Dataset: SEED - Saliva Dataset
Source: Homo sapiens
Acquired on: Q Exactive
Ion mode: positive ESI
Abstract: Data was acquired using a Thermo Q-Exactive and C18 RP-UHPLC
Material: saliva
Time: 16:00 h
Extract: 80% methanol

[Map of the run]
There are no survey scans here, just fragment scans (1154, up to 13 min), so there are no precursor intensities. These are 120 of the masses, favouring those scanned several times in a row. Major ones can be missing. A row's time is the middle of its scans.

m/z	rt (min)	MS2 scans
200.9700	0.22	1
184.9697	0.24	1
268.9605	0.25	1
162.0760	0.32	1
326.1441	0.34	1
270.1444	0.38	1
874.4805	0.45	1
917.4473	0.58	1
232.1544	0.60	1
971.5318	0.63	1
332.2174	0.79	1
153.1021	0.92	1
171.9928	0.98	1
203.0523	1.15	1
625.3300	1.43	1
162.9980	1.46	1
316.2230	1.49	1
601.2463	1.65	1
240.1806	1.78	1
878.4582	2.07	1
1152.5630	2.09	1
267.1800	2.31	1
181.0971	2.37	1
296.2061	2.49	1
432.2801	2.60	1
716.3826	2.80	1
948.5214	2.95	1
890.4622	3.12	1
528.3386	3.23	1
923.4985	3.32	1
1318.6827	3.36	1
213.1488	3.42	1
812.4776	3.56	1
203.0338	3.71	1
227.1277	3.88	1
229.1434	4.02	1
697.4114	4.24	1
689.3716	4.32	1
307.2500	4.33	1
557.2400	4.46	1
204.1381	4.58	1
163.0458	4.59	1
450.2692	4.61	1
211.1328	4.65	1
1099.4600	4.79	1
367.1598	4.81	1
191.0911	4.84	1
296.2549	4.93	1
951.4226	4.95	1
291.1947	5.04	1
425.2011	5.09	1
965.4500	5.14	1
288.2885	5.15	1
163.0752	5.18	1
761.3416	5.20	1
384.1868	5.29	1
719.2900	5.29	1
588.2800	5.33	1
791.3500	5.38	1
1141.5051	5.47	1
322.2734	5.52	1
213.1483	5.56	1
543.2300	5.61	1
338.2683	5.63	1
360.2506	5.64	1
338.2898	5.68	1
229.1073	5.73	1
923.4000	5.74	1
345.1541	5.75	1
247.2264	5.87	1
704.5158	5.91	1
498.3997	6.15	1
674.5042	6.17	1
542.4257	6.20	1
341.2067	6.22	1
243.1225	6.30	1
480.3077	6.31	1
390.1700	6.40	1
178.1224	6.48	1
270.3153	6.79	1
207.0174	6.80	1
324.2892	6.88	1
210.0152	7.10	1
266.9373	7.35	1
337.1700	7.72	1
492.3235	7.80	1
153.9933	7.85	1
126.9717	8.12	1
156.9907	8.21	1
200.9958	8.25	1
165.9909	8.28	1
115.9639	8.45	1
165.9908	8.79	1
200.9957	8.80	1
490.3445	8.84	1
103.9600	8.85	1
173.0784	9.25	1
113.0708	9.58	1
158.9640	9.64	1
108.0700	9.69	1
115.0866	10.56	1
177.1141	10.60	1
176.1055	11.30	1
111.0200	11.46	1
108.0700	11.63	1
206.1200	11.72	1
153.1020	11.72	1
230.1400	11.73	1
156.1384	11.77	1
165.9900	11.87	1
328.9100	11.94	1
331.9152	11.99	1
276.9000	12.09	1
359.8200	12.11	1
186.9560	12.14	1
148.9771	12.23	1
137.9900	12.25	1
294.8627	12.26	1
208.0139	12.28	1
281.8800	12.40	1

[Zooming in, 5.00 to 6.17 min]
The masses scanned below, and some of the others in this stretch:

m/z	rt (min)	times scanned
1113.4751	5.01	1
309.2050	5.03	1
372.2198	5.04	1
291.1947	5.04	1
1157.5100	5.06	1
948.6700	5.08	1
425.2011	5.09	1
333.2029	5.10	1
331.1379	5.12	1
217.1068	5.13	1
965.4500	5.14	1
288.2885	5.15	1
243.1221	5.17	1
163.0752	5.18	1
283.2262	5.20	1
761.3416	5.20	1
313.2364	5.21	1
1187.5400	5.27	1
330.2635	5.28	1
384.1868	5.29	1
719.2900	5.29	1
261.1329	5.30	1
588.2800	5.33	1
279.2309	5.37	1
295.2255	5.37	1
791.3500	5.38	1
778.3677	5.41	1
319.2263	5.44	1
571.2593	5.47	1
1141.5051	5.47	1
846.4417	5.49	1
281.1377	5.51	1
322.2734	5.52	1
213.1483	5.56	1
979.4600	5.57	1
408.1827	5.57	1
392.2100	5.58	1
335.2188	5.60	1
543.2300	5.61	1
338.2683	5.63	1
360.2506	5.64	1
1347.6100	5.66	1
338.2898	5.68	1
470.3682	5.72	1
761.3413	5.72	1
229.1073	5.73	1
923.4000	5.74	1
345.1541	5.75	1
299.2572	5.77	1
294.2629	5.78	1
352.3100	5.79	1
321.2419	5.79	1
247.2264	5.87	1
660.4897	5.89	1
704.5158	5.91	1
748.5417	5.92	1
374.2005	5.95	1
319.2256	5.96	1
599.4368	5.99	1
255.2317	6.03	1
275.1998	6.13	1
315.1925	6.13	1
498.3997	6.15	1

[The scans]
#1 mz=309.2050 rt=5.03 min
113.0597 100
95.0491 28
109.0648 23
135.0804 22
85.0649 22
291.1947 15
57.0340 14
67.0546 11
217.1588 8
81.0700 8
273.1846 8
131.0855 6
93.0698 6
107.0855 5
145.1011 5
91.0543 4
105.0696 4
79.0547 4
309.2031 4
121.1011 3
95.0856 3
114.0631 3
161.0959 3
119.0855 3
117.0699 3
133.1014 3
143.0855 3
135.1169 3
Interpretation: Ion formula C18H29O4+; adduct and structure open. Estimated probability 0.97.
Peak assignments:
  m/z 309.2031 precursor
  m/z 291.1947 C18H27O3+ loss of H2O
  m/z 273.1846 C18H25O2+ loss of 2 H2O
  m/z 217.1588 C15H21O+ loss of C3H8O3
  m/z 145.1011 C11H13+
  m/z 135.0804 C9H11O+
  m/z 131.0855 C10H11+
  m/z 113.0597 C6H9O2+
  m/z 109.0648 C7H9O+
  m/z 107.0855 C8H11+
  m/z 105.0696 C8H9+
  m/z 95.0491 C6H7O+
  m/z 93.0698 C7H9+
  m/z 91.0543 C7H7+
  m/z 85.0649 C5H9O+
  m/z 81.0700 C6H9+
  m/z 79.0547 C6H7+
  m/z 67.0546 C5H7+
  m/z 57.0340 C3H5O+

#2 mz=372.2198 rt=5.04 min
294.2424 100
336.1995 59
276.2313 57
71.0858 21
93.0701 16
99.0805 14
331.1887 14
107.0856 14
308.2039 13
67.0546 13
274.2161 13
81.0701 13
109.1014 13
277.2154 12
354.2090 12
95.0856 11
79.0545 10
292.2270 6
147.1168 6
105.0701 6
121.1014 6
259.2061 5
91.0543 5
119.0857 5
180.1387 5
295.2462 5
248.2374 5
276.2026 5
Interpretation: Ion formula C19H34NO4S+; adduct and structure open. Estimated probability 0.94.
Peak assignments:
  m/z 354.2090 C19H32NO3S+ loss of H2O
  m/z 336.1995 C19H30NO2S+ loss of 2 H2O
  m/z 308.2039 C18H30NOS+ loss of CH2O2 + H2O
  m/z 294.2424 C18H32NO2+ loss of CH2O2S
  m/z 292.2270 C18H30NO2+ loss of CH4O2S
  m/z 277.2154 C18H29O2+ loss of CH5NO2S
  m/z 276.2313 C18H30NO+ loss of CH4O3S
  m/z 274.2161 C18H28NO+
  m/z 259.2061 C18H27O+
  m/z 248.2374 C17H30N+
  m/z 180.1387 C11H18NO+
  m/z 147.1168 C11H15+
  m/z 121.1014 C9H13+
  m/z 119.0857 C9H11+
  m/z 109.1014 C8H13+
  m/z 107.0856 C8H11+
  m/z 105.0701 C8H9+
  m/z 99.0805 C6H11O+
  m/z 95.0856 C7H11+
  m/z 93.0701 C7H9+
  m/z 91.0543 C7H7+
  m/z 81.0701 C6H9+
  m/z 79.0545 C6H7+
  m/z 71.0858 C5H11+
  m/z 67.0546 C5H7+

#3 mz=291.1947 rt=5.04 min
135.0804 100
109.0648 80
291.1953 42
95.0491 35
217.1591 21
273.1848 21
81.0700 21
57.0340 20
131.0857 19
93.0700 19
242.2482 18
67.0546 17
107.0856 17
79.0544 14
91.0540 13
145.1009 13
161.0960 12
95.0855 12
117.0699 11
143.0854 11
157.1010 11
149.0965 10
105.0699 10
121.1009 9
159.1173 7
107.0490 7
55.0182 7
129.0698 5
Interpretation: Ion formula C18H27O3+; adduct and structure open. Estimated probability 1.00.
Peak assignments:
  m/z 291.1953 precursor
  m/z 273.1848 C18H25O2+ loss of H2O
  m/z 217.1591 C15H21O+ loss of C3H6O2
  m/z 161.0960 C11H13O+
  m/z 159.1173 C12H15+
  m/z 157.1010 C12H13+
  m/z 149.0965 C10H13O+
  m/z 145.1009 C11H13+
  m/z 143.0854 C11H11+
  m/z 135.0804 C9H11O+
  m/z 131.0857 C10H11+
  m/z 129.0698 C10H9+
  m/z 121.1009 C9H13+
  m/z 117.0699 C9H9+
  m/z 109.0648 C7H9O+
  m/z 107.0856 C8H11+
  m/z 107.0490 C7H7O+
  m/z 105.0699 C8H9+
  m/z 95.0855 C7H11+
  m/z 95.0491 C6H7O+
  m/z 93.0700 C7H9+
  m/z 91.0540 C7H7+
  m/z 81.0700 C6H9+
  m/z 79.0544 C6H7+
  m/z 67.0546 C5H7+
  m/z 57.0340 C3H5O+
  m/z 55.0182 C3H3O+

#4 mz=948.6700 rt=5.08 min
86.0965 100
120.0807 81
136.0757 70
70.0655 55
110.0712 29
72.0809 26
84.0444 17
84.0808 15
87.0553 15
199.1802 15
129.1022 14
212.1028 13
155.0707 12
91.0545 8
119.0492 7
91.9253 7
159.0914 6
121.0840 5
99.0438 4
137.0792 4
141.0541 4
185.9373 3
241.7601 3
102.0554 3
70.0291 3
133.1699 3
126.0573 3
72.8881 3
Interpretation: Low-mass fragments fit 159.0914 C10H11N2+, 155.0707 C8H11O3+, 136.0757 C8H10NO+, 120.0807 C8H10N+, 110.0712 C5H8N3+, 91.0545 C7H7+, 87.0553 C3H7N2O+, 86.0965 C5H12N+, 84.0808 C5H10N+, 84.0444 C4H6NO+, 72.0809 C4H10N+, 70.0655 C4H8N+. Commonly read as 136.0757 (tyrosine immonium), 120.0807 (phenylalanine immonium), 110.0712 (histidine immonium), though other structures fit.

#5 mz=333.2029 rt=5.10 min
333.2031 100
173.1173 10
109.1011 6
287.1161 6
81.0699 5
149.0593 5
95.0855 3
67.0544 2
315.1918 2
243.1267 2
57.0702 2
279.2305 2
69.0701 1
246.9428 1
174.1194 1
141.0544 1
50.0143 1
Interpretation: Tentative composition C18H30NaO4+. A better scan would help confirm this. Estimated probability 0.76.
Peak assignments:
  m/z 333.2031 precursor
  m/z 315.1918 C18H28NaO3+ loss of H2O
  m/z 173.1173 C9H17O3+
  m/z 149.0593 C9H9O2+
  m/z 141.0544 C7H9O3+
  m/z 109.1011 C8H13+
  m/z 95.0855 C7H11+
  m/z 81.0699 C6H9+
  m/z 69.0701 C5H9+
  m/z 67.0544 C5H7+
  m/z 57.0702 C4H9+
  m/z 50.0143 C4H2+•

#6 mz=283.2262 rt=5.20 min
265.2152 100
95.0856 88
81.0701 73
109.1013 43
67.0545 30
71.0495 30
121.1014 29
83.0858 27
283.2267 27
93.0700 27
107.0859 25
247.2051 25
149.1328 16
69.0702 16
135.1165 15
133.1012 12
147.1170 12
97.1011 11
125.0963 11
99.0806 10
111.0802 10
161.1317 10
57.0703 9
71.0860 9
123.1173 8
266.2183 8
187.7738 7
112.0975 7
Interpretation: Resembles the [M+H-H2O]+ spectrum of FA 16:1 (m/z 237.2213); the precursor differs by +CH2O2. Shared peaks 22, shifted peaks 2. That gives C17H31O3+. Treat the relationship as a lead only.
Peak assignments:
  m/z 283.2267 precursor
  m/z 265.2152 C17H29O2+ loss of H2O
  m/z 149.1328 C11H17+
  m/z 135.1165 C10H15+
  m/z 133.1012 C10H13+
  m/z 125.0963 C8H13O+
  m/z 123.1173 C9H15+
  m/z 121.1014 C9H13+
  m/z 111.0802 C7H11O+
  m/z 109.1013 C8H13+
  m/z 107.0859 C8H11+
  m/z 99.0806 C6H11O+
  m/z 97.1011 C7H13+
  m/z 95.0856 C7H11+
  m/z 93.0700 C7H9+
  m/z 83.0858 C6H11+
  m/z 81.0701 C6H9+
  m/z 71.0860 C5H11+
  m/z 71.0495 C4H7O+
  m/z 69.0702 C5H9+
  m/z 67.0545 C5H7+
  m/z 57.0703 C4H9+

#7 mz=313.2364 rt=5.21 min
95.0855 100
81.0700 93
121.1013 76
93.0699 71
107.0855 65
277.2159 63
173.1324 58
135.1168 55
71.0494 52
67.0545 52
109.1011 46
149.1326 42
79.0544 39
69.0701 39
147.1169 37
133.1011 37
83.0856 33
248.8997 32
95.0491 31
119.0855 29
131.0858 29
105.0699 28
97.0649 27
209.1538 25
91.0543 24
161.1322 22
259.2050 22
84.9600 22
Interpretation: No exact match. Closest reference: FA 18:2;O ([M+H]+ 297.2424), shifted by +15.9949 (+O). 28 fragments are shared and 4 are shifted. Likely C18H32O4, observed as [M+H]+. The formula is firmer than the structure.
Peak assignments:
  m/z 277.2159 C18H29O2+ loss of 2 H2O
  m/z 259.2050 C18H27O+ loss of 3 H2O
  m/z 161.1322 C12H17+
  m/z 149.1326 C11H17+
  m/z 147.1169 C11H15+
  m/z 135.1168 C10H15+
  m/z 133.1011 C10H13+
  m/z 131.0858 C10H11+
  m/z 121.1013 C9H13+
  m/z 119.0855 C9H11+
  m/z 109.1011 C8H13+
  m/z 107.0855 C8H11+
  m/z 105.0699 C8H9+
  m/z 97.0649 C6H9O+
  m/z 95.0855 C7H11+
  m/z 95.0491 C6H7O+
  m/z 93.0699 C7H9+
  m/z 91.0543 C7H7+
  m/z 83.0856 C6H11+
  m/z 81.0700 C6H9+
  m/z 79.0544 C6H7+
  m/z 71.0494 C4H7O+
  m/z 69.0701 C5H9+
  m/z 67.0545 C5H7+

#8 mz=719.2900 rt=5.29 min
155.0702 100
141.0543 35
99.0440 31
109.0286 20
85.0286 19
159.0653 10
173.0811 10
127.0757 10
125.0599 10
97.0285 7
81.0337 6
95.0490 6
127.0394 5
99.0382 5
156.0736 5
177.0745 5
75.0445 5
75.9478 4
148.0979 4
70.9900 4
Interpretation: Ranked ion formulas (unconfirmed): C36H47O15+, score 0.63. The first would be C36H46O15 as [M+H]+. Under C36H47O15+: assigned product ions: 173.0811 C8H13O4+, 159.0653 C7H11O4+, 155.0702 C8H11O3+, 141.0543 C7H9O3+, 127.0757 C7H11O2+, 127.0394 C6H7O3+, 125.0599 C7H9O2+, 109.0286 C6H5O2+, 99.0440 C5H7O2+, 97.0285 C5H5O2+, 95.0490 C6H7O+, 85.0286 C4H5O2+, 81.0337 C5H5O+, 75.0445 C3H7O2+.

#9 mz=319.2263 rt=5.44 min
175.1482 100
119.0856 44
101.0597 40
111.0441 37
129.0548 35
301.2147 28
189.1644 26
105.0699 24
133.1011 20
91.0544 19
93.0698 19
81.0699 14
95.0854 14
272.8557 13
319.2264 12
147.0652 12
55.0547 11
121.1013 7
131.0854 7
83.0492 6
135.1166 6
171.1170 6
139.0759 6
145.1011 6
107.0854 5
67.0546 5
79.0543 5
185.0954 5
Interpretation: Ion formula C20H31O3+; adduct and structure open. Estimated probability 1.00.
Peak assignments:
  m/z 319.2264 precursor
  m/z 301.2147 C20H29O2+ loss of H2O
  m/z 189.1644 C14H21+
  m/z 175.1482 C13H19+
  m/z 171.1170 C13H15+
  m/z 145.1011 C11H13+
  m/z 139.0759 C8H11O2+
  m/z 135.1166 C10H15+
  m/z 133.1011 C10H13+
  m/z 131.0854 C10H11+
  m/z 129.0548 C6H9O3+
  m/z 121.1013 C9H13+
  m/z 119.0856 C9H11+
  m/z 111.0441 C6H7O2+
  m/z 107.0854 C8H11+
  m/z 105.0699 C8H9+
  m/z 101.0597 C5H9O2+
  m/z 95.0854 C7H11+
  m/z 93.0698 C7H9+
  m/z 91.0544 C7H7+
  m/z 83.0492 C5H7O+
  m/z 81.0699 C6H9+
  m/z 79.0543 C6H7+
  m/z 67.0546 C5H7+
  m/z 55.0547 C4H7+

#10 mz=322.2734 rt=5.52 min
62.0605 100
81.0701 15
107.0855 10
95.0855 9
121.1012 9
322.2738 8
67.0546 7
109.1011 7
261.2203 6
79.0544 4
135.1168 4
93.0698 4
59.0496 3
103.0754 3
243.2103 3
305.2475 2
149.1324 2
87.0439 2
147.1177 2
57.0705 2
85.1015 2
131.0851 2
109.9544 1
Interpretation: A weak lead: NAE 18:3, C20H35NO2, [M+H]+. Estimated probability 0.96.
Peak assignments:
  m/z 322.2738 precursor
  m/z 261.2203 C18H29O+ loss of C2H7NO
  m/z 121.1012 C9H13+
  m/z 109.1011 C8H13+
  m/z 107.0855 C8H11+
  m/z 95.0855 C7H11+
  m/z 81.0701 C6H9+
  m/z 67.0546 C5H7+
  m/z 62.0605 C2H8NO+

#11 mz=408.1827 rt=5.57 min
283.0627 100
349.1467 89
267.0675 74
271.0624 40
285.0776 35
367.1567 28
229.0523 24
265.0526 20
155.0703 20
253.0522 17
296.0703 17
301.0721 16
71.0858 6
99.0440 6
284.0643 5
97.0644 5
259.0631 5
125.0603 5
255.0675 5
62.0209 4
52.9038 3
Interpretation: Low-mass fragments fit 155.0703 C8H11O3+, 71.0858 C5H11+. Ranked ion formulas (unconfirmed): C21H30NO5S+, score 0.18.

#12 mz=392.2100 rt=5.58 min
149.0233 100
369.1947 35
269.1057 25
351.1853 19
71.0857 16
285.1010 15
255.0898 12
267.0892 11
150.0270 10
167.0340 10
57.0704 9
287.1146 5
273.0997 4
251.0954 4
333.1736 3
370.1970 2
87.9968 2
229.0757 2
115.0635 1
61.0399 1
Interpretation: Low-mass fragments fit 71.0857 C5H11+, 57.0704 C4H9+.

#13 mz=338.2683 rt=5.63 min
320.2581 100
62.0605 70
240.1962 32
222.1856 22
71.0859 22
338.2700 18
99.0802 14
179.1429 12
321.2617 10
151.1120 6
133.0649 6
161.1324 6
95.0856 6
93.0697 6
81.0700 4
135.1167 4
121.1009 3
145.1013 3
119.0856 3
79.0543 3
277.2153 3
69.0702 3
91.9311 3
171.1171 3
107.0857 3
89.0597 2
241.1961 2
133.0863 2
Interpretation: Probably NAE 18:3;O, C20H35NO3, as [M+H]+. Estimated probability 0.81.
Peak assignments:
  m/z 338.2700 precursor
  m/z 320.2581 C20H34NO2+ loss of H2O
  m/z 240.1962 C14H26NO2+ loss of C6H10O
  m/z 222.1856 C14H24NO+
  m/z 179.1429 C12H19O+
  m/z 161.1324 C12H17+
  m/z 151.1120 C10H15O+
  m/z 133.0649 C9H9O+
  m/z 99.0802 C6H11O+
  m/z 95.0856 C7H11+
  m/z 93.0697 C7H9+
  m/z 71.0859 C5H11+
  m/z 62.0605 C2H8NO+

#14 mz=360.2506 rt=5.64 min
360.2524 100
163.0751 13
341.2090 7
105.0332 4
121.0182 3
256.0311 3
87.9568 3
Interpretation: Comes out with scan 13, and together they fit one molecule, C20H35NO3, as [M+H]+ there and [M+Na]+ here. Probably NAE 18:3;O, C20H35NO3, as [M+Na]+. This ion alone may not settle the call. Estimated probability 0.76.
Peak assignments:
  m/z 360.2524 precursor
  m/z 163.0751 C10H11O2+
  m/z 105.0332 C7H5O+

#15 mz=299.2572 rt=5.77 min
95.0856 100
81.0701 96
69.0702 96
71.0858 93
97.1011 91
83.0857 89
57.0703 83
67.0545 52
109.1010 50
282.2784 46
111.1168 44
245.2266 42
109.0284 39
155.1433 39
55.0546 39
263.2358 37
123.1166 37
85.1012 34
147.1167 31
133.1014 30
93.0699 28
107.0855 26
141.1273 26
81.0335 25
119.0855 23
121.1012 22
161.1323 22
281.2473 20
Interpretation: Ion formula C18H35O3+; adduct and structure open. Estimated probability 1.00.
Peak assignments:
  m/z 281.2473 C18H33O2+ loss of H2O
  m/z 263.2358 C18H31O+ loss of 2 H2O
  m/z 245.2266 C18H29+ loss of 3 H2O
  m/z 161.1323 C12H17+
  m/z 155.1433 C10H19O+
  m/z 147.1167 C11H15+
  m/z 141.1273 C9H17O+
  m/z 133.1014 C10H13+
  m/z 123.1166 C9H15+
  m/z 121.1012 C9H13+
  m/z 119.0855 C9H11+
  m/z 111.1168 C8H15+
  m/z 109.1010 C8H13+
  m/z 107.0855 C8H11+
  m/z 97.1011 C7H13+
  m/z 95.0856 C7H11+
  m/z 93.0699 C7H9+
  m/z 85.1012 C6H13+
  m/z 83.0857 C6H11+
  m/z 81.0701 C6H9+
  m/z 81.0335 C5H5O+
  m/z 71.0858 C5H11+
  m/z 69.0702 C5H9+
  m/z 67.0545 C5H7+
  m/z 57.0703 C4H9+
  m/z 55.0546 C4H7+

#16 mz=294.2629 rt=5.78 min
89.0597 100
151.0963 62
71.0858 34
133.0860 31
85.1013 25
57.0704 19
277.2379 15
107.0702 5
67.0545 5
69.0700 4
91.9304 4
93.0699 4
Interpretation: Likely formula C15H32O4 ([M+NH4]+, ion C15H36NO4+). Estimated probability 0.97.
Structure candidates for C15H32O4 [M+NH4]+, most likely first:
  49% 2-[2-(2-nonoxyethoxy)ethoxy]ethanol, CCCCCCCCCOCCOCCOCCO
  4% 2-[2-[2-(7-methyloctoxy)ethoxy]ethoxy]ethanol, CC(C)CCCCCCOCCOCCOCCO
  4% 2-[2-[2-(6-methyloctoxy)ethoxy]ethoxy]ethanol, CCC(C)CCCCCOCCOCCOCCO
  43% not listed
Peak assignments:
  m/z 277.2379 C15H33O4+ loss of NH3
  m/z 151.0963 C6H15O4+
  m/z 107.0702 C4H11O3+
  m/z 85.1013 C6H13+
  m/z 71.0858 C5H11+
  m/z 69.0700 C5H9+
  m/z 67.0545 C5H7+
  m/z 57.0704 C4H9+

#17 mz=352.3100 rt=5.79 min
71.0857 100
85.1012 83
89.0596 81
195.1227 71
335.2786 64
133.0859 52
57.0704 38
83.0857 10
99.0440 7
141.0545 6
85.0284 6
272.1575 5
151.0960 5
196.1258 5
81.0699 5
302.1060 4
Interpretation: Low-mass fragments fit 133.0859 C6H13O3+, 89.0596 C4H9O2+, 85.1012 C6H13+, 85.0284 C4H5O2+, 83.0857 C6H11+, 71.0857 C5H11+, 57.0704 C4H9+. Commonly read as 133.0859 (polyethylene glycol unit), 89.0596 (polyethylene glycol unit), though other structures fit.

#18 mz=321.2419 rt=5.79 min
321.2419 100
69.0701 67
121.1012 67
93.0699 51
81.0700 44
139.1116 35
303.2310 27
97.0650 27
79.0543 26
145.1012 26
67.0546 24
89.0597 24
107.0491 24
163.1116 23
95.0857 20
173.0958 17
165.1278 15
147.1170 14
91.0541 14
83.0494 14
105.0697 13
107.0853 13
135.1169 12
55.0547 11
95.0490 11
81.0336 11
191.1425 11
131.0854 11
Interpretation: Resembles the [M+H]+ spectrum of FA 18:4 (m/z 277.2162); the precursor differs by +C2H4O. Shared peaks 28, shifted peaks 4. So [M+H]+ of C20H32O3. The formula is firmer than the structure.
Peak assignments:
  m/z 321.2419 precursor
  m/z 303.2310 C20H31O2+ loss of H2O
  m/z 191.1425 C13H19O+
  m/z 165.1278 C11H17O+
  m/z 163.1116 C11H15O+
  m/z 147.1170 C11H15+
  m/z 145.1012 C11H13+
  m/z 139.1116 C9H15O+
  m/z 135.1169 C10H15+
  m/z 131.0854 C10H11+
  m/z 121.1012 C9H13+
  m/z 107.0853 C8H11+
  m/z 105.0697 C8H9+
  m/z 97.0650 C6H9O+
  m/z 95.0857 C7H11+
  m/z 95.0490 C6H7O+
  m/z 93.0699 C7H9+
  m/z 91.0541 C7H7+
  m/z 83.0494 C5H7O+
  m/z 81.0700 C6H9+
  m/z 81.0336 C5H5O+
  m/z 79.0543 C6H7+
  m/z 69.0701 C5H9+
  m/z 67.0546 C5H7+
  m/z 55.0547 C4H7+

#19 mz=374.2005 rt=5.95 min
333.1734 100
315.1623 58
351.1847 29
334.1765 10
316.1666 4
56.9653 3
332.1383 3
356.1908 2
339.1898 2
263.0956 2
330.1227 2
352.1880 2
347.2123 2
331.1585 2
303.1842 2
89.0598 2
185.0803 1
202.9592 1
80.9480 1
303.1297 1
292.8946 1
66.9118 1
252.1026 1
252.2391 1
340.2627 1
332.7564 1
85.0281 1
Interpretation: Ranked ion formulas (unconfirmed): C18H32NO5S+, score 0.11.

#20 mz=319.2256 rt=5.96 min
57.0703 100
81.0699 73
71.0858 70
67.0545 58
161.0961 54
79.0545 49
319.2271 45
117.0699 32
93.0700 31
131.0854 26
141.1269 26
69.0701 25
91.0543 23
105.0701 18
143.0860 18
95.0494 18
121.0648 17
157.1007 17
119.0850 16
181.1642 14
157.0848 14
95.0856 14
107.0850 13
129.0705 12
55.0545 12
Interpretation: Ion formula C20H31O3+; adduct and structure open. Estimated probability 0.98.
Peak assignments:
  m/z 319.2271 precursor
  m/z 161.0961 C11H13O+
  m/z 157.1007 C12H13+
  m/z 143.0860 C11H11+
  m/z 141.1269 C9H17O+
  m/z 131.0854 C10H11+
  m/z 129.0705 C10H9+
  m/z 121.0648 C8H9O+
  m/z 119.0850 C9H11+
  m/z 117.0699 C9H9+
  m/z 107.0850 C8H11+
  m/z 105.0701 C8H9+
  m/z 95.0856 C7H11+
  m/z 95.0494 C6H7O+
  m/z 93.0700 C7H9+
  m/z 91.0543 C7H7+
  m/z 81.0699 C6H9+
  m/z 79.0545 C6H7+
  m/z 71.0858 C5H11+
  m/z 69.0701 C5H9+
  m/z 67.0545 C5H7+
  m/z 57.0703 C4H9+
  m/z 55.0545 C4H7+

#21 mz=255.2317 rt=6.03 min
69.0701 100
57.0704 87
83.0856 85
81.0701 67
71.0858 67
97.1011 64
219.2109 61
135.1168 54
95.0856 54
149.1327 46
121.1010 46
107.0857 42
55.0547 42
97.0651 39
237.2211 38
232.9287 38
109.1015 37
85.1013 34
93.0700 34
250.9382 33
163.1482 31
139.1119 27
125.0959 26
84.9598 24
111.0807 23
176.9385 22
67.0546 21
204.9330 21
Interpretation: Ion formula C16H31O2+; adduct and structure open. Estimated probability 1.00.
Peak assignments:
  m/z 237.2211 C16H29O+ loss of H2O
  m/z 219.2109 C16H27+ loss of 2 H2O
  m/z 139.1119 C9H15O+
  m/z 135.1168 C10H15+
  m/z 125.0959 C8H13O+
  m/z 121.1010 C9H13+
  m/z 111.0807 C7H11O+
  m/z 109.1015 C8H13+
  m/z 107.0857 C8H11+
  m/z 97.1011 C7H13+
  m/z 97.0651 C6H9O+
  m/z 95.0856 C7H11+
  m/z 93.0700 C7H9+
  m/z 85.1013 C6H13+
  m/z 83.0856 C6H11+
  m/z 81.0701 C6H9+
  m/z 71.0858 C5H11+
  m/z 69.0701 C5H9+
  m/z 67.0546 C5H7+
  m/z 57.0704 C4H9+
  m/z 55.0547 C4H7+

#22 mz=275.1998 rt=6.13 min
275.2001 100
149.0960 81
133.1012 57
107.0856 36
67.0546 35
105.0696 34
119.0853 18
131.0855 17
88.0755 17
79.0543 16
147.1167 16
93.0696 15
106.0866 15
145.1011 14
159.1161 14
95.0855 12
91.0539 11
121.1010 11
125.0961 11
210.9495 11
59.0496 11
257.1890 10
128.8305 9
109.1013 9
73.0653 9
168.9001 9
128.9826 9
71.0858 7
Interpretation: Ion formula C18H27O2+; adduct and structure open. Estimated probability 1.00.
Peak assignments:
  m/z 275.2001 precursor
  m/z 257.1890 C18H25O+ loss of H2O
  m/z 159.1161 C12H15+
  m/z 149.0960 C10H13O+
  m/z 147.1167 C11H15+
  m/z 145.1011 C11H13+
  m/z 133.1012 C10H13+
  m/z 131.0855 C10H11+
  m/z 125.0961 C8H13O+
  m/z 121.1010 C9H13+
  m/z 119.0853 C9H11+
  m/z 109.1013 C8H13+
  m/z 107.0856 C8H11+
  m/z 105.0696 C8H9+
  m/z 95.0855 C7H11+
  m/z 93.0696 C7H9+
  m/z 91.0539 C7H7+
  m/z 79.0543 C6H7+
  m/z 73.0653 C4H9O+
  m/z 71.0858 C5H11+
  m/z 67.0546 C5H7+
  m/z 59.0496 C3H7O+

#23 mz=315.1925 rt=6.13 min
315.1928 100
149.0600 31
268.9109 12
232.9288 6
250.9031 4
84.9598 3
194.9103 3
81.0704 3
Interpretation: Ion formula C18H28NaO3+; adduct and structure open. This ion alone may not settle the call. Estimated probability 0.97.
Peak assignments:
  m/z 315.1928 precursor
  m/z 149.0600 C9H9O2+
  m/z 81.0704 C6H9+

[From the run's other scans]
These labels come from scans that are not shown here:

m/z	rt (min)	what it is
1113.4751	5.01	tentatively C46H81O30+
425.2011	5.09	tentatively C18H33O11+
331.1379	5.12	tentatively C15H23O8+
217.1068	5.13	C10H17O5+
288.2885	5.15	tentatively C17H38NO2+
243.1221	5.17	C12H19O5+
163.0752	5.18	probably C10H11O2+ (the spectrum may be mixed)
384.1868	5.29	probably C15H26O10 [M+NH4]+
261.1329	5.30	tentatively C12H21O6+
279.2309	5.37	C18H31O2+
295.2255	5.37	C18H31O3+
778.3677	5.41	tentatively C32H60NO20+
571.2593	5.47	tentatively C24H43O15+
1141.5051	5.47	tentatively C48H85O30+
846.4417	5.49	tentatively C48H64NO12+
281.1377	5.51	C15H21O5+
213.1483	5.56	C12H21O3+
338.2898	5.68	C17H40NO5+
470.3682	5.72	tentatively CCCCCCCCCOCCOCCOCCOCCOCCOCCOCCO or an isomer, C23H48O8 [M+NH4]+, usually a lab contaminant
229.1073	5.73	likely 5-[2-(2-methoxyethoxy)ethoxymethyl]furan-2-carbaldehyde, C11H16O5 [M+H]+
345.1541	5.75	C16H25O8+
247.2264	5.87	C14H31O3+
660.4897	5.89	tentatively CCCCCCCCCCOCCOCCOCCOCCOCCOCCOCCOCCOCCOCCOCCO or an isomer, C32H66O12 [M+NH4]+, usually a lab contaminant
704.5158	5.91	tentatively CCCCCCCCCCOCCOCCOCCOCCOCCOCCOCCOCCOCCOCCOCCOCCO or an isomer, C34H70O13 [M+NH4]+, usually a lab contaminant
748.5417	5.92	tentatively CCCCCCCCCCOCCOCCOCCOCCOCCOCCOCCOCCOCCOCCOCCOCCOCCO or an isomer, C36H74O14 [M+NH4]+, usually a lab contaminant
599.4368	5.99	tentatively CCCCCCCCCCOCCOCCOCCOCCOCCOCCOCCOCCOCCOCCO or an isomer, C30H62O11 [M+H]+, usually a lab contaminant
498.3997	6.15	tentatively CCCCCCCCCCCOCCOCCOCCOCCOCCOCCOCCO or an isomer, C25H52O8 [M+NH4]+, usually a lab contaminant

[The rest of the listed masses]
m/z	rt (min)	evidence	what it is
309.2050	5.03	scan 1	C18H29O4+
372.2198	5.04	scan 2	C19H34NO4S+
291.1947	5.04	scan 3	C18H27O3+
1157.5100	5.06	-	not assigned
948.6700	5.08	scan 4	not assigned
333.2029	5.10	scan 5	tentatively C18H30NaO4+
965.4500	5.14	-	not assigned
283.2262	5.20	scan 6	C17H31O3+
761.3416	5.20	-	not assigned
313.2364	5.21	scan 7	probably C18H32O4 [M+H]+
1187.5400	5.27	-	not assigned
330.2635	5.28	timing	probably [M+NH4]+ of the molecule that gives 313.2364 (C18H32O4)
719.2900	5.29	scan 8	not assigned
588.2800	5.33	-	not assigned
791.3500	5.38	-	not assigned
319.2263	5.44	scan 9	C20H31O3+
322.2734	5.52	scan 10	tentatively NAE 18:3, C20H35NO2 [M+H]+
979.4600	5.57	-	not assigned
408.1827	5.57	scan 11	not assigned
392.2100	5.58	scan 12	not assigned
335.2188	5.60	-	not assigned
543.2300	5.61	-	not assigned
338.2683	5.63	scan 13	likely NAE 18:3;O, C20H35NO3 [M+H]+
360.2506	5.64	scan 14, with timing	probably [M+Na]+ of the molecule that gives 338.2683 (likely NAE 18:3;O)
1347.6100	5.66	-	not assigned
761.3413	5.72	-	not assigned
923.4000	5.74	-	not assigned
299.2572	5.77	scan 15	C18H35O3+
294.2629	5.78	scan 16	probably C15H32O4 [M+NH4]+
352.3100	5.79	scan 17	not assigned
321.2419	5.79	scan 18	probably C20H32O3 [M+H]+
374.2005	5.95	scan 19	not assigned
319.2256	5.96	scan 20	C20H31O3+
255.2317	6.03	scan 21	C16H31O2+
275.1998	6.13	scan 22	C18H27O2+
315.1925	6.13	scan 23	probably C18H28NaO3+

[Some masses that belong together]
- At 5.21 min, 2 masses probably come from one molecule, C18H32O4: 313.2364 [M+H]+ and 330.2635 [M+NH4]+.
- At 5.63 min, 2 masses probably come from one molecule, likely NAE 18:3;O (C20H35NO3): 338.2683 [M+H]+ and 360.2506 [M+Na]+.